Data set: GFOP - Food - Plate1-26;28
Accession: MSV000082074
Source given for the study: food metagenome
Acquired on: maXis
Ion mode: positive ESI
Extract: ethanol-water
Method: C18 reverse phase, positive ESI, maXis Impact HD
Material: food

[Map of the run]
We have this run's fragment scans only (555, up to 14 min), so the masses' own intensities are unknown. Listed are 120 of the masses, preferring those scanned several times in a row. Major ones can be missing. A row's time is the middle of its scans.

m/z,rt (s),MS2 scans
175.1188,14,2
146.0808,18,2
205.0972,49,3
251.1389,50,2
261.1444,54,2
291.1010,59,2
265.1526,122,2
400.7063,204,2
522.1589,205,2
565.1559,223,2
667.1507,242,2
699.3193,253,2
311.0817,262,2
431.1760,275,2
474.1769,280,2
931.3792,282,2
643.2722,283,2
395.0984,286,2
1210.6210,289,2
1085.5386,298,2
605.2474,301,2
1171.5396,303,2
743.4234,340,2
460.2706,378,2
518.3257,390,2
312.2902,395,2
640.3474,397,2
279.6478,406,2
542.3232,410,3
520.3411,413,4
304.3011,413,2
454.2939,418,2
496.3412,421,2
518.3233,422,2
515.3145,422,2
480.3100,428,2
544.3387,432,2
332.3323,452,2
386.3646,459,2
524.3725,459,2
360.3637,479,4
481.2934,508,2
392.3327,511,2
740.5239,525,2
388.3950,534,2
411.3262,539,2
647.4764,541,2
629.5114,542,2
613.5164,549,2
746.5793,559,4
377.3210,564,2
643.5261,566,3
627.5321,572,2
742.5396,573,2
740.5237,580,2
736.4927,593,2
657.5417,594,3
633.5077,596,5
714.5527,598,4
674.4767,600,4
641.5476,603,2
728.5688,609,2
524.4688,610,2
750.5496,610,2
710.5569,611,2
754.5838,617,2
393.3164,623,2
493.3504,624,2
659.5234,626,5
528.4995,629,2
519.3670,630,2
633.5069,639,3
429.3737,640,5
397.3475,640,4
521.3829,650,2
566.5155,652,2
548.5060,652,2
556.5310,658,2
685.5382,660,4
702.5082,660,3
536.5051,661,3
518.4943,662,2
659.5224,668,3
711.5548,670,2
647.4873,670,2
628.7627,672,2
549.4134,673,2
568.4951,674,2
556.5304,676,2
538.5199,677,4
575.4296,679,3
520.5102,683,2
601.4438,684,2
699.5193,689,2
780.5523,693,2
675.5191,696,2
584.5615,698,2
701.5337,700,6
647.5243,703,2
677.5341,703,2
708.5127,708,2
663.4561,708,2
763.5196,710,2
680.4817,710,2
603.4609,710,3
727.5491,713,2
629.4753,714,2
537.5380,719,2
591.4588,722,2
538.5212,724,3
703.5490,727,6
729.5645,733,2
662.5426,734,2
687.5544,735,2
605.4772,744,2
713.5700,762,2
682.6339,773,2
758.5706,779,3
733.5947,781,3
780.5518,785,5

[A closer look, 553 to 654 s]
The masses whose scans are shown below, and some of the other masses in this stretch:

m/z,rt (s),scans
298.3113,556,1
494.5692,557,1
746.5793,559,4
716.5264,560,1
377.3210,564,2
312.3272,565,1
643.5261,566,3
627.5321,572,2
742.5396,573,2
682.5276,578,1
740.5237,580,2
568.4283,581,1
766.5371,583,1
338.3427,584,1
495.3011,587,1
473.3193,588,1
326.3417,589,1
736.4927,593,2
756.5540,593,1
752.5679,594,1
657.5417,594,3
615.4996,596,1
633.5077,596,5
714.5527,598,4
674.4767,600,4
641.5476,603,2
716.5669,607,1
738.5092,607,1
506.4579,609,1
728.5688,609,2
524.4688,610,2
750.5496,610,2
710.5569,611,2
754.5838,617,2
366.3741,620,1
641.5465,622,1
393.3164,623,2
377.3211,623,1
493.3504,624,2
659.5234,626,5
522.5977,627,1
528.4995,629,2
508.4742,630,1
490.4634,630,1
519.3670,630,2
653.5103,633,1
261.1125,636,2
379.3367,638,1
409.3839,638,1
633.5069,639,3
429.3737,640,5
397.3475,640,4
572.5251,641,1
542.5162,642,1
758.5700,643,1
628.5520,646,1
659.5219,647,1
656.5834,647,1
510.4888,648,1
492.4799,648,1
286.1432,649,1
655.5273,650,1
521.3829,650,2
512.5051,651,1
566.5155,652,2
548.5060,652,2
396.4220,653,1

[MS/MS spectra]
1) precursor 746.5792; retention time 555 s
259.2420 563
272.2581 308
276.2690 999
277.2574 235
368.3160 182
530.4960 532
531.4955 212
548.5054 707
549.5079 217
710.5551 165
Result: C41H80NO10+; most likely C41H79NO10 as [M+H]+. No structure assigned. Estimated probability 0.90. Class: Sphingolipids.
Assigned peaks: 259.2420 C19H31+; 272.2581 C16H34NO2+; 276.2690 C19H34N+; 368.3160 C22H42NO3+; 531.4955 C32H67O5+; 548.5054 C35H66NO3+ (C6H14O7 lost); 710.5551 C41H76NO8+ (2 H2O lost)

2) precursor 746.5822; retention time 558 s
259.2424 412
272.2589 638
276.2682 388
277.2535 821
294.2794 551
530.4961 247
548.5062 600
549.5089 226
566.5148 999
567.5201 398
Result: C41H80NO10+; most likely C41H79NO10 as [M+H]+. No structure assigned. Estimated probability 0.96. Class: Sphingolipids.
Assigned peaks: 259.2424 C19H31+; 272.2589 C16H34NO2+; 276.2682 C19H34N+; 277.2535 C19H33O+; 294.2794 C19H36NO+; 548.5062 C35H66NO3+ (C6H14O7 lost); 566.5148 C35H68NO4+ (C6H12O6 lost)

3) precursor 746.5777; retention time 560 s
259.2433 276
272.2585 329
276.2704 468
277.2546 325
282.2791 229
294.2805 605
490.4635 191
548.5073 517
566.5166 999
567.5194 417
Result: C41H80NO10+; most likely C41H79NO10 as [M+H]+. No structure assigned. Estimated probability 0.97. Class: Sphingolipids.
Assigned peaks: 259.2433 C19H31+; 272.2585 C16H34NO2+; 282.2791 C18H36NO+; 294.2805 C19H36NO+; 490.4635 C32H60NO2+; 566.5166 C35H68NO4+ (C6H12O6 lost)

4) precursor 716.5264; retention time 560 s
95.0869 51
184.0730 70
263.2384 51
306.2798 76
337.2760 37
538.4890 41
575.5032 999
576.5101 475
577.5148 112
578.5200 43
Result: Composition C39H75NO8P+; not identified further. Estimated probability 1.00. Class: Glycerophospholipids.
Assigned peaks: 184.0730 C5H15NO4P+; 263.2384 C18H31O+; 306.2798 C20H36NO+; 575.5032 C37H67O4+ (C2H8NO4P lost); 576.5101 C33H71NO4P+ (C6H4O4 lost)

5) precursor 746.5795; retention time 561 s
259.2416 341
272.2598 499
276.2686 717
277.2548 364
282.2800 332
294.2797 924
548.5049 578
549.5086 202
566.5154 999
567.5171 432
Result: C41H80NO10+; most likely C41H79NO10 as [M+H]+. No structure assigned. Estimated probability 0.99. Class: Sphingolipids.
Assigned peaks: 259.2416 C19H31+; 272.2598 C16H34NO2+; 276.2686 C19H34N+; 282.2800 C18H36NO+; 294.2797 C19H36NO+; 548.5049 C35H66NO3+ (C6H14O7 lost); 566.5154 C35H68NO4+ (C6H12O6 lost)

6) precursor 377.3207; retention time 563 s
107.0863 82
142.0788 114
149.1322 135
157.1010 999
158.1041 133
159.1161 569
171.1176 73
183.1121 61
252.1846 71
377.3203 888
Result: Tentative composition C28H41+. Estimated probability 0.75.
Assigned peaks: 107.0863 C8H11+; 149.1322 C11H17+; 157.1010 C12H13+; 159.1161 C12H15+; 171.1176 C13H15+; 377.3203 C28H41+ (precursor)

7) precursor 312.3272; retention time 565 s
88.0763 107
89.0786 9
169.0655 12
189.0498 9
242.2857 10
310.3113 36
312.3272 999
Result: C20H42NO+; most likely C20H41NO as [M+H]+. No structure assigned. Estimated probability 0.97.
Possible structures for C20H41NO [M+H]+ (probability): N-hexadecylbutanamide, CCCCCCCCCCCCCCCCNC(=O)CCC: 15%; N-hexadecyl-2-methylpropanamide, CCCCCCCCCCCCCCCCNC(=O)C(C)C: 6%; 4-hexadecylmorpholine, CCCCCCCCCCCCCCCCN1CCOCC1: 4%; none of these: 75%
Assigned peaks: 88.0763 C4H10NO+; 242.2857 C16H36N+ (C4H6O lost); 312.3272 C20H42NO+ (precursor)

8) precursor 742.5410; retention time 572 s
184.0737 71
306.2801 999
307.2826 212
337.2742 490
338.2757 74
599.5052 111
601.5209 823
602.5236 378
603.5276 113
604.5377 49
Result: Composition C41H77NO8P+; not identified further. Estimated probability 0.99. Class: Glycerophospholipids.
Assigned peaks: 184.0737 C5H15NO4P+; 306.2801 C20H36NO+; 337.2742 C21H37O3+; 599.5052 C39H67O4+; 601.5209 C39H69O4+ (C2H8NO4P lost)

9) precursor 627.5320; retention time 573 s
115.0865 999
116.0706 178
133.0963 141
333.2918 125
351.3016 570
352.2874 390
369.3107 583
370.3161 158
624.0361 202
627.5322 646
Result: C36H71N2O6+; most likely C36H70N2O6 as [M+H]+. No structure assigned. Estimated probability 0.88. Class: Carboxylic acids and derivatives.
Assigned peaks: 115.0865 C5H11N2O+; 116.0706 C5H10NO2+; 133.0963 C5H13N2O2+; 333.2918 C21H37N2O+; 351.3016 C21H39N2O2+; 369.3107 C21H41N2O3+; 627.5322 C36H71N2O6+ (precursor)

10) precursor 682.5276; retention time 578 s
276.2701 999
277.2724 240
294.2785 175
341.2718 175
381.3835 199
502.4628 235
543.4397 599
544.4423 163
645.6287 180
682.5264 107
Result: Probably HexCer 33:3;O2, C39H71NO8, as [M+H]+. Estimated probability 0.76.
Assigned peaks: 276.2701 C19H34N+; 294.2785 C19H36NO+; 341.2718 C23H35NO+•; 502.4628 C33H60NO2+ (C6H12O6 lost); 682.5264 C39H72NO8+ (precursor)

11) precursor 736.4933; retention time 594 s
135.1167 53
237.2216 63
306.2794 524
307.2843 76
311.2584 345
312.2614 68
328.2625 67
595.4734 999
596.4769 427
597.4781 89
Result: [M+H]+ of PE 36:6, C41H70NO8P (rule-based lipid annotation). Only the total of carbons and double bonds is known.
Assigned peaks: 135.1167 C10H15+; 237.2216 C16H29O+; 306.2794 C20H36NO+; 311.2584 C19H35O3+; 328.2625 C22H34NO+; 595.4734 C39H63O4+ (C2H8NO4P lost)

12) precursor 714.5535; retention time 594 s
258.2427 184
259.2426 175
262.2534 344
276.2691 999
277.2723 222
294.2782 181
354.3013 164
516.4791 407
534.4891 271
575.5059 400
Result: C40H76NO9+; most likely C40H75NO9 as [M+H]+. No structure assigned. Estimated probability 0.98. Class: Sphingolipids.
Assigned peaks: 258.2427 C15H32NO2+; 259.2426 C19H31+; 262.2534 C18H32N+; 276.2691 C19H34N+; 294.2782 C19H36NO+; 354.3013 C21H40NO3+; 516.4791 C34H62NO2+ (C6H14O7 lost); 534.4891 C34H64NO3+ (C6H12O6 lost); 575.5059 C37H67O4+ (C3H9NO5 lost)

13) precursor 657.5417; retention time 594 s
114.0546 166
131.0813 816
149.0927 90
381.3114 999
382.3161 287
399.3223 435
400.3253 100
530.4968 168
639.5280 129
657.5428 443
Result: Tentative composition C37H73N2O7+. Estimated probability 0.81.
Assigned peaks: 114.0546 C5H8NO2+; 131.0813 C5H11N2O2+; 149.0927 C5H13N2O3+; 381.3114 C22H41N2O3+; 399.3223 C22H43N2O4+; 639.5280 C37H71N2O6+ (H2O lost); 657.5428 C37H73N2O7+ (precursor)

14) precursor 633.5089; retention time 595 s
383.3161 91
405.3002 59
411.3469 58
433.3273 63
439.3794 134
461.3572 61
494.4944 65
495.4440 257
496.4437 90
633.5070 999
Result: C37H70NaO6+; most likely C37H70O6 as [M+Na]+. No structure assigned. Estimated probability 0.93. Class: Glycerolipids. A better scan would help confirm this.
Assigned peaks: 383.3161 C23H43O4+; 433.3273 C25H46NaO4+; 439.3794 C27H51O4+ (C10H19NaO2 lost); 461.3572 C27H50NaO4+ (C10H20O2 lost); 495.4440 C31H59O4+ (C6H11NaO2 lost); 633.5070 C37H70NaO6+ (precursor)

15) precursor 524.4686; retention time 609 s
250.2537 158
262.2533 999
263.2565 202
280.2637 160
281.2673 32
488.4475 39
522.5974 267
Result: A weak lead: Cer 32:2;O3, C32H61NO4, [M+H]+. Estimated probability 0.52.
Assigned peaks: 250.2537 C17H32N+; 262.2533 C18H32N+; 280.2637 C18H34NO+

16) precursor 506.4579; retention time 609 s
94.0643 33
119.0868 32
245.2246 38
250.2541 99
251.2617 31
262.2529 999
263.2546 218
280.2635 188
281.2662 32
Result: A weak lead: Cer 32:3;O2, C32H59NO3, [M+H]+. Estimated probability 0.68.
Assigned peaks: 250.2541 C17H32N+; 262.2529 C18H32N+; 280.2635 C18H34NO+

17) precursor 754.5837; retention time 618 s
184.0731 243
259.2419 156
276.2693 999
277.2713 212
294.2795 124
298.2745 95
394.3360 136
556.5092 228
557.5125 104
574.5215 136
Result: C43H80NO9+; most likely C43H79NO9 as [M+H]+. No structure assigned. Estimated probability 0.99.
Assigned peaks: 259.2419 C19H31+; 276.2693 C19H34N+; 294.2795 C19H36NO+; 298.2745 C18H36NO2+; 556.5092 C37H66NO2+ (C6H14O7 lost); 574.5215 C37H68NO3+ (C6H12O6 lost)

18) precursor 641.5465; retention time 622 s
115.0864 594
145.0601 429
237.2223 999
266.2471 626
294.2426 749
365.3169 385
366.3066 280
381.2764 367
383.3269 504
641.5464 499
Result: Small ions: 145.0601 C5H9N2O3+, 115.0864 C5H11N2O+.

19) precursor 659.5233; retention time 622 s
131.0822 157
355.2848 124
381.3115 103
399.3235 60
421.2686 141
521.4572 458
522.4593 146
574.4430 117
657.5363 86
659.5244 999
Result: C39H72NaO6+; most likely C39H72O6 as [M+Na]+. No structure assigned. Estimated probability 0.91. Class: Glycerolipids. A better scan would help confirm this.
Assigned peaks: 355.2848 C21H39O4+; 381.3115 C25H42NaO+; 399.3235 C25H44NaO2+; 659.5244 C39H72NaO6+ (precursor)

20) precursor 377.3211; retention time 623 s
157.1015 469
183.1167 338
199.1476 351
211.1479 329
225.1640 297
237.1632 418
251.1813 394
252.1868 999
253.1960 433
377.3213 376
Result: Tentative composition C28H41+. Estimated probability 0.73.
Possible structures (probability): CC(C)C(C)C=CC(C)C1CC=C2C3=C(CCC21C)C1(C)CCC(O)CC1=CC3 as [M+H-H2O]+: 8%; CC(C)C(C)C=CC(C)C1CCC2C3=CC=C4C=CCCC4(C)C3=CCC21C as [M+H]+: 7%; none of these: 85%
Assigned peaks: 157.1015 C12H13+; 183.1167 C14H15+ (C14H26 lost); 199.1476 C15H19+ (C13H22 lost); 211.1479 C16H19+ (C12H22 lost); 225.1640 C17H21+ (C11H20 lost); 237.1632 C18H21+ (C10H20 lost); 252.1868 C19H24+•; 253.1960 C19H25+ (C9H16 lost); 377.3213 C28H41+ (precursor)

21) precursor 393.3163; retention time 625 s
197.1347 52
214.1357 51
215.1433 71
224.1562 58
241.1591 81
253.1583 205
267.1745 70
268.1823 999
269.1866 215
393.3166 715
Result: Tentative composition C28H41O+. This spectrum alone may not be enough to confirm it. Estimated probability 0.50.
Possible structures for C28H40O [M+H]+ (probability): Ergosta-4,6,8(14),22-tetraen-3-one, CC(C)C(C)C=CC(C)C1CCC2=C3C=CC4=CC(=O)CCC4(C)C3CCC21C: 18%; none of these: 82%
Assigned peaks: 215.1433 C15H19O+ (C13H22 lost); 241.1591 C17H21O+ (C11H20 lost); 253.1583 C18H21O+ (C10H20 lost); 267.1745 C19H23O+ (C9H18 lost); 268.1823 C19H24O+•; 393.3166 C28H41O+ (precursor)

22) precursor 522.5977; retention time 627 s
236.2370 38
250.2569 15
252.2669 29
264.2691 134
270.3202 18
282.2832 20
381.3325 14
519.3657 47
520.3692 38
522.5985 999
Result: Tentative composition C36H76N+.

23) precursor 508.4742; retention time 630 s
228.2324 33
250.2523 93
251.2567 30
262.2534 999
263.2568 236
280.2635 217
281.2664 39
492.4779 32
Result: A weak lead: Cer 32:2;O2, C32H61NO3, [M+H]+. Estimated probability 0.60.
Assigned peaks: 250.2523 C17H32N+; 262.2534 C18H32N+; 280.2635 C18H34NO+

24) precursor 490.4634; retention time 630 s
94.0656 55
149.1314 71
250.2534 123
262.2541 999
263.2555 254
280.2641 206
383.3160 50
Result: Appears at about the same time as scan 23, and together they fit one molecule, C32H61NO3, as [M+H]+ there and [M+H-H2O]+ here. A weak lead: Cer 32:2;O2, C32H61NO3, [M+H-H2O]+. Estimated probability 0.59.
Assigned peaks: 94.0656 C6H8N+; 149.1314 C11H17+; 250.2534 C17H32N+; 262.2541 C18H32N+; 280.2641 C18H34NO+

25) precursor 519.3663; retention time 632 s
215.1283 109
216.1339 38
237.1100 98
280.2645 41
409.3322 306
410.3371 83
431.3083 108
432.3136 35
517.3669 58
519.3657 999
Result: Tentative composition C29H52NaO6+.
Assigned peaks: 215.1283 C11H19O4+; 237.1100 C11H18NaO4+; 409.3322 C25H45O4+ (C4H7NaO2 lost); 519.3657 C29H52NaO6+ (precursor)

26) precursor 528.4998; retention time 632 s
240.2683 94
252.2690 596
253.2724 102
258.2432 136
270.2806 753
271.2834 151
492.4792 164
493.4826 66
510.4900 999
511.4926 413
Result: A weak lead: Cer 32:0;O3, C32H65NO4, [M+H]+. Estimated probability 0.58.
Assigned peaks: 240.2683 C16H34N+; 252.2690 C17H34N+; 258.2432 C15H32NO2+; 270.2806 C17H36NO+; 492.4792 C32H62NO2+ (2 H2O lost); 510.4900 C32H64NO3+ (H2O lost)

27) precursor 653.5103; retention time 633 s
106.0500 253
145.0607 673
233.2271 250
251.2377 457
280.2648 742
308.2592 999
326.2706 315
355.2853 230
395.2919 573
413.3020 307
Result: [M+H]+ of C37H68N2O7; a weak lead is CCCCCC=CCCCCCCCC(=O)OC(CCCCCCCC)CCCCCCCC(=O)NCC(=O)NC(CO)C(=O)O or something close to it. Estimated probability 0.52. Class: Carboxylic acids and derivatives.
Assigned peaks: 106.0500 C3H8NO3+; 145.0607 C5H9N2O3+; 233.2271 C17H29+; 251.2377 C17H31O+; 280.2648 C18H34NO+; 308.2592 C19H34NO2+; 326.2706 C19H36NO3+; 355.2853 C21H39O4+; 395.2919 C22H39N2O4+; 413.3020 C22H41N2O5+

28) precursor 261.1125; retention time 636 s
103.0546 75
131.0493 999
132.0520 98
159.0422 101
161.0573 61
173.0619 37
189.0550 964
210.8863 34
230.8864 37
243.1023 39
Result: C15H17O4+; most likely C15H16O4 as [M+H]+. No structure assigned. Estimated probability 0.73. Class: Coumarins and derivatives.
Possible structures (probability): Meranzin, COc1ccc2ccc(=O)oc2c1CC(O)C(C)(C)O as [M+H-H2O]+: 13%; Isomeranzin, COc1ccc2ccc(=O)oc2c1CC(=O)C(C)C as [M+H]+: 9%; Meranzin, COc1ccc2ccc(=O)oc2c1CC1OC1(C)C as [M+H]+: 8%; none of these: 70%
Assigned peaks: 103.0546 C8H7+ (C7H10O4 lost); 131.0493 C9H7O+ (C6H10O3 lost); 189.0550 C11H9O3+ (C4H8O lost)

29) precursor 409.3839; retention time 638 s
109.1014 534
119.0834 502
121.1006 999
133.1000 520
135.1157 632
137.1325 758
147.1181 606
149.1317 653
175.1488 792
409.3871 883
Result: Formula candidates: C30H49+, score 0.56. Assuming C30H49+: assigned ions: 175.1488 C13H19+, 149.1317 C11H17+, 137.1325 C10H17+, 135.1157 C10H15+, 133.1000 C10H13+, 121.1006 C9H13+, 109.1014 C8H13+.

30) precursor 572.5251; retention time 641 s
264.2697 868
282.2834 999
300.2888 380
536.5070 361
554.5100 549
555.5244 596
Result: Composition C34H70NO5+; not identified further. Estimated probability 1.00.
Assigned peaks: 264.2697 C18H34N+; 300.2888 C18H38NO2+; 536.5070 C34H66NO3+ (2 H2O lost); 554.5100 C34H68NO4+ (H2O lost)

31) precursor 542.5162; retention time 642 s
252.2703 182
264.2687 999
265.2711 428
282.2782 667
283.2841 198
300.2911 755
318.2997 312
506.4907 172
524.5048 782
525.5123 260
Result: A weak lead: Cer 33:0;O3, C33H67NO4, [M+H]+. Estimated probability 0.59.
Assigned peaks: 264.2687 C18H34N+; 282.2782 C18H36NO+; 300.2911 C18H38NO2+; 318.2997 C18H40NO3+; 506.4907 C33H64NO2+ (2 H2O lost); 524.5048 C33H66NO3+ (H2O lost)

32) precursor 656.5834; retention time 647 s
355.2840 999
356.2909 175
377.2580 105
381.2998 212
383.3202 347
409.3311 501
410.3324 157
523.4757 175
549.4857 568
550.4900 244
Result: C39H78NO6+; most likely C39H74O6 as [M+NH4]+. No structure assigned. Much of the strong signal is not assigned to this ion.

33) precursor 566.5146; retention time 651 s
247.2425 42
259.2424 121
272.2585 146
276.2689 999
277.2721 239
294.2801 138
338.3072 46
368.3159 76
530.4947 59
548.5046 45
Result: Probably Cer 35:2;O3, C35H67NO4, as [M+H]+. Estimated probability 0.81.
Assigned peaks: 247.2425 C18H31+; 259.2424 C19H31+; 272.2585 C16H34NO2+; 276.2689 C19H34N+; 294.2801 C19H36NO+; 338.3072 C21H40NO2+; 368.3159 C22H42NO3+ (C13H26O lost); 530.4947 C35H64NO2+ (2 H2O lost); 548.5046 C35H66NO3+ (H2O lost)

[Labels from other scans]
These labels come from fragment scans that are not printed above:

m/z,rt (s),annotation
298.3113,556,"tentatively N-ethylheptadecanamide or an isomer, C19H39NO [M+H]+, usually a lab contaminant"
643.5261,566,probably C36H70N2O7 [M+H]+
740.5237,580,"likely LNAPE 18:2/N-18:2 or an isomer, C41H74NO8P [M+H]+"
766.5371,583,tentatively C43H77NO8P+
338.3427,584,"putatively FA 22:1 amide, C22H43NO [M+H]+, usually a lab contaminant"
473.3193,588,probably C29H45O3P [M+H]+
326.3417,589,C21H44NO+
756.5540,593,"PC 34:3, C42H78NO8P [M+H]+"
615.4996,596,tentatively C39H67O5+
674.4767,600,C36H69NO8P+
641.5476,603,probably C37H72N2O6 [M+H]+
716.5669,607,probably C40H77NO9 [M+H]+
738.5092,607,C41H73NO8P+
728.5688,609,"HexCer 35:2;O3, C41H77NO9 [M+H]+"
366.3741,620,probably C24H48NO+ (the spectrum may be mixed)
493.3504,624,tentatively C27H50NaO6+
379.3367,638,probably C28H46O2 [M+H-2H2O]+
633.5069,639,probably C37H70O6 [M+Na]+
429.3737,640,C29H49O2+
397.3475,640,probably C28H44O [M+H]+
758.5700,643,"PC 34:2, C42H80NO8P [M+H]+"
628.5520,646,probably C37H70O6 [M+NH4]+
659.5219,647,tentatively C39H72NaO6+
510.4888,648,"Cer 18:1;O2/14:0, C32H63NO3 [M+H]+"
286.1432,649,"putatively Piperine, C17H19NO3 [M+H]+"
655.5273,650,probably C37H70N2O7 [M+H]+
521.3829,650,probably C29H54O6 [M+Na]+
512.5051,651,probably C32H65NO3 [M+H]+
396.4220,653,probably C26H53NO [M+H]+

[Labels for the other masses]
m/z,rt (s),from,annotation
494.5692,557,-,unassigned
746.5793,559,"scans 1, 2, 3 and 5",probably C41H79NO10 [M+H]+
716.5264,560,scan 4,C39H75NO8P+
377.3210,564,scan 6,tentatively C28H41+
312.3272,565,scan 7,probably C20H41NO [M+H]+
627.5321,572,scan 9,probably C36H70N2O6 [M+H]+
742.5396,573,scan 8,C41H77NO8P+
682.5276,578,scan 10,"likely HexCer 33:3;O2, C39H71NO8 [M+H]+"
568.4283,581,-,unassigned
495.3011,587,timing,probably [M+Na]+ of the molecule that gives 473.3193 (C29H45O3P)
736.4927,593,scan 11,"PE 36:6, C41H70NO8P [M+H]+"
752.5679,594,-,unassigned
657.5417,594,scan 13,tentatively C37H73N2O7+
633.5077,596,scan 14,probably C37H70O6 [M+Na]+
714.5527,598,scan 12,probably C40H75NO9 [M+H]+
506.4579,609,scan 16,"tentatively Cer 32:3;O2, C32H59NO3 [M+H]+"
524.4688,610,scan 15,"tentatively Cer 32:2;O3, C32H61NO4 [M+H]+"
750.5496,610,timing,probably [M+Na]+ of the molecule that gives 728.5688 (HexCer 35:2;O3)
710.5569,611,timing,probably [M+H-H2O]+ of the molecule that gives 728.5688 (HexCer 35:2;O3)
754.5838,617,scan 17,probably C43H79NO9 [M+H]+
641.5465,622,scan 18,unassigned
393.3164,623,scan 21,tentatively C28H41O+
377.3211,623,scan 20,tentatively C28H41+
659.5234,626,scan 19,probably C39H72O6 [M+Na]+
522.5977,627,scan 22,tentatively C36H76N+
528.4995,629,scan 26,"tentatively Cer 32:0;O3, C32H65NO4 [M+H]+"
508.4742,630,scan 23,"tentatively Cer 32:2;O2, C32H61NO3 [M+H]+"
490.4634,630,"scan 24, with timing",probably [M+H-H2O]+ of the molecule that gives 508.4742 (tentatively Cer 32:2;O2)
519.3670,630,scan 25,tentatively C29H52NaO6+
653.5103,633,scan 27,"tentatively CCCCCC=CCCCCCCCC(=O)OC(CCCCCCCC)CCCCCCCC(=O)NCC(=O)NC(CO)C(=O)O or an isomer, C37H68N2O7 [M+H]+"
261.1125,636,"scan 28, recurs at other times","probably C15H16O4 [M+H]+ (perhaps background, or a peak's tail)"
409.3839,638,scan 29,unassigned
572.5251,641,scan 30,C34H70NO5+
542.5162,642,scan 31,"tentatively Cer 33:0;O3, C33H67NO4 [M+H]+"
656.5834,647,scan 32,probably C39H74O6 [M+NH4]+ (the spectrum may be mixed)
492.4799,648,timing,probably [M+H-H2O]+ of the molecule that gives 510.4888 (Cer 18:1;O2/14:0)
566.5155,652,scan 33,"likely Cer 35:2;O3, C35H67NO4 [M+H]+"
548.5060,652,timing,probably [M+H-H2O]+ of the molecule that gives 566.5155 (likely Cer 35:2;O3)

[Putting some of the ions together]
- At 588 s, 2 masses probably come from one molecule, C29H45O3P: 473.3193 [M+H]+ and 495.3011 [M+Na]+.
- At 609 s, 3 masses probably come from one molecule, HexCer 35:2;O3 (C41H77NO9): 728.5688 [M+H]+, 750.5496 [M+Na]+ and 710.5569 [M+H-H2O]+.
- At 630 s, 2 masses probably come from one molecule, tentatively Cer 32:2;O2 (C32H61NO3): 508.4742 [M+H]+ and 490.4634 [M+H-H2O]+.
- At 648 s, 2 masses probably come from one molecule, Cer 18:1;O2/14:0 (C32H63NO3): 510.4888 [M+H]+ and 492.4799 [M+H-H2O]+.
- At 652 s, 2 masses probably come from one molecule, likely Cer 35:2;O3 (C35H67NO4): 566.5155 [M+H]+ and 548.5060 [M+H-H2O]+.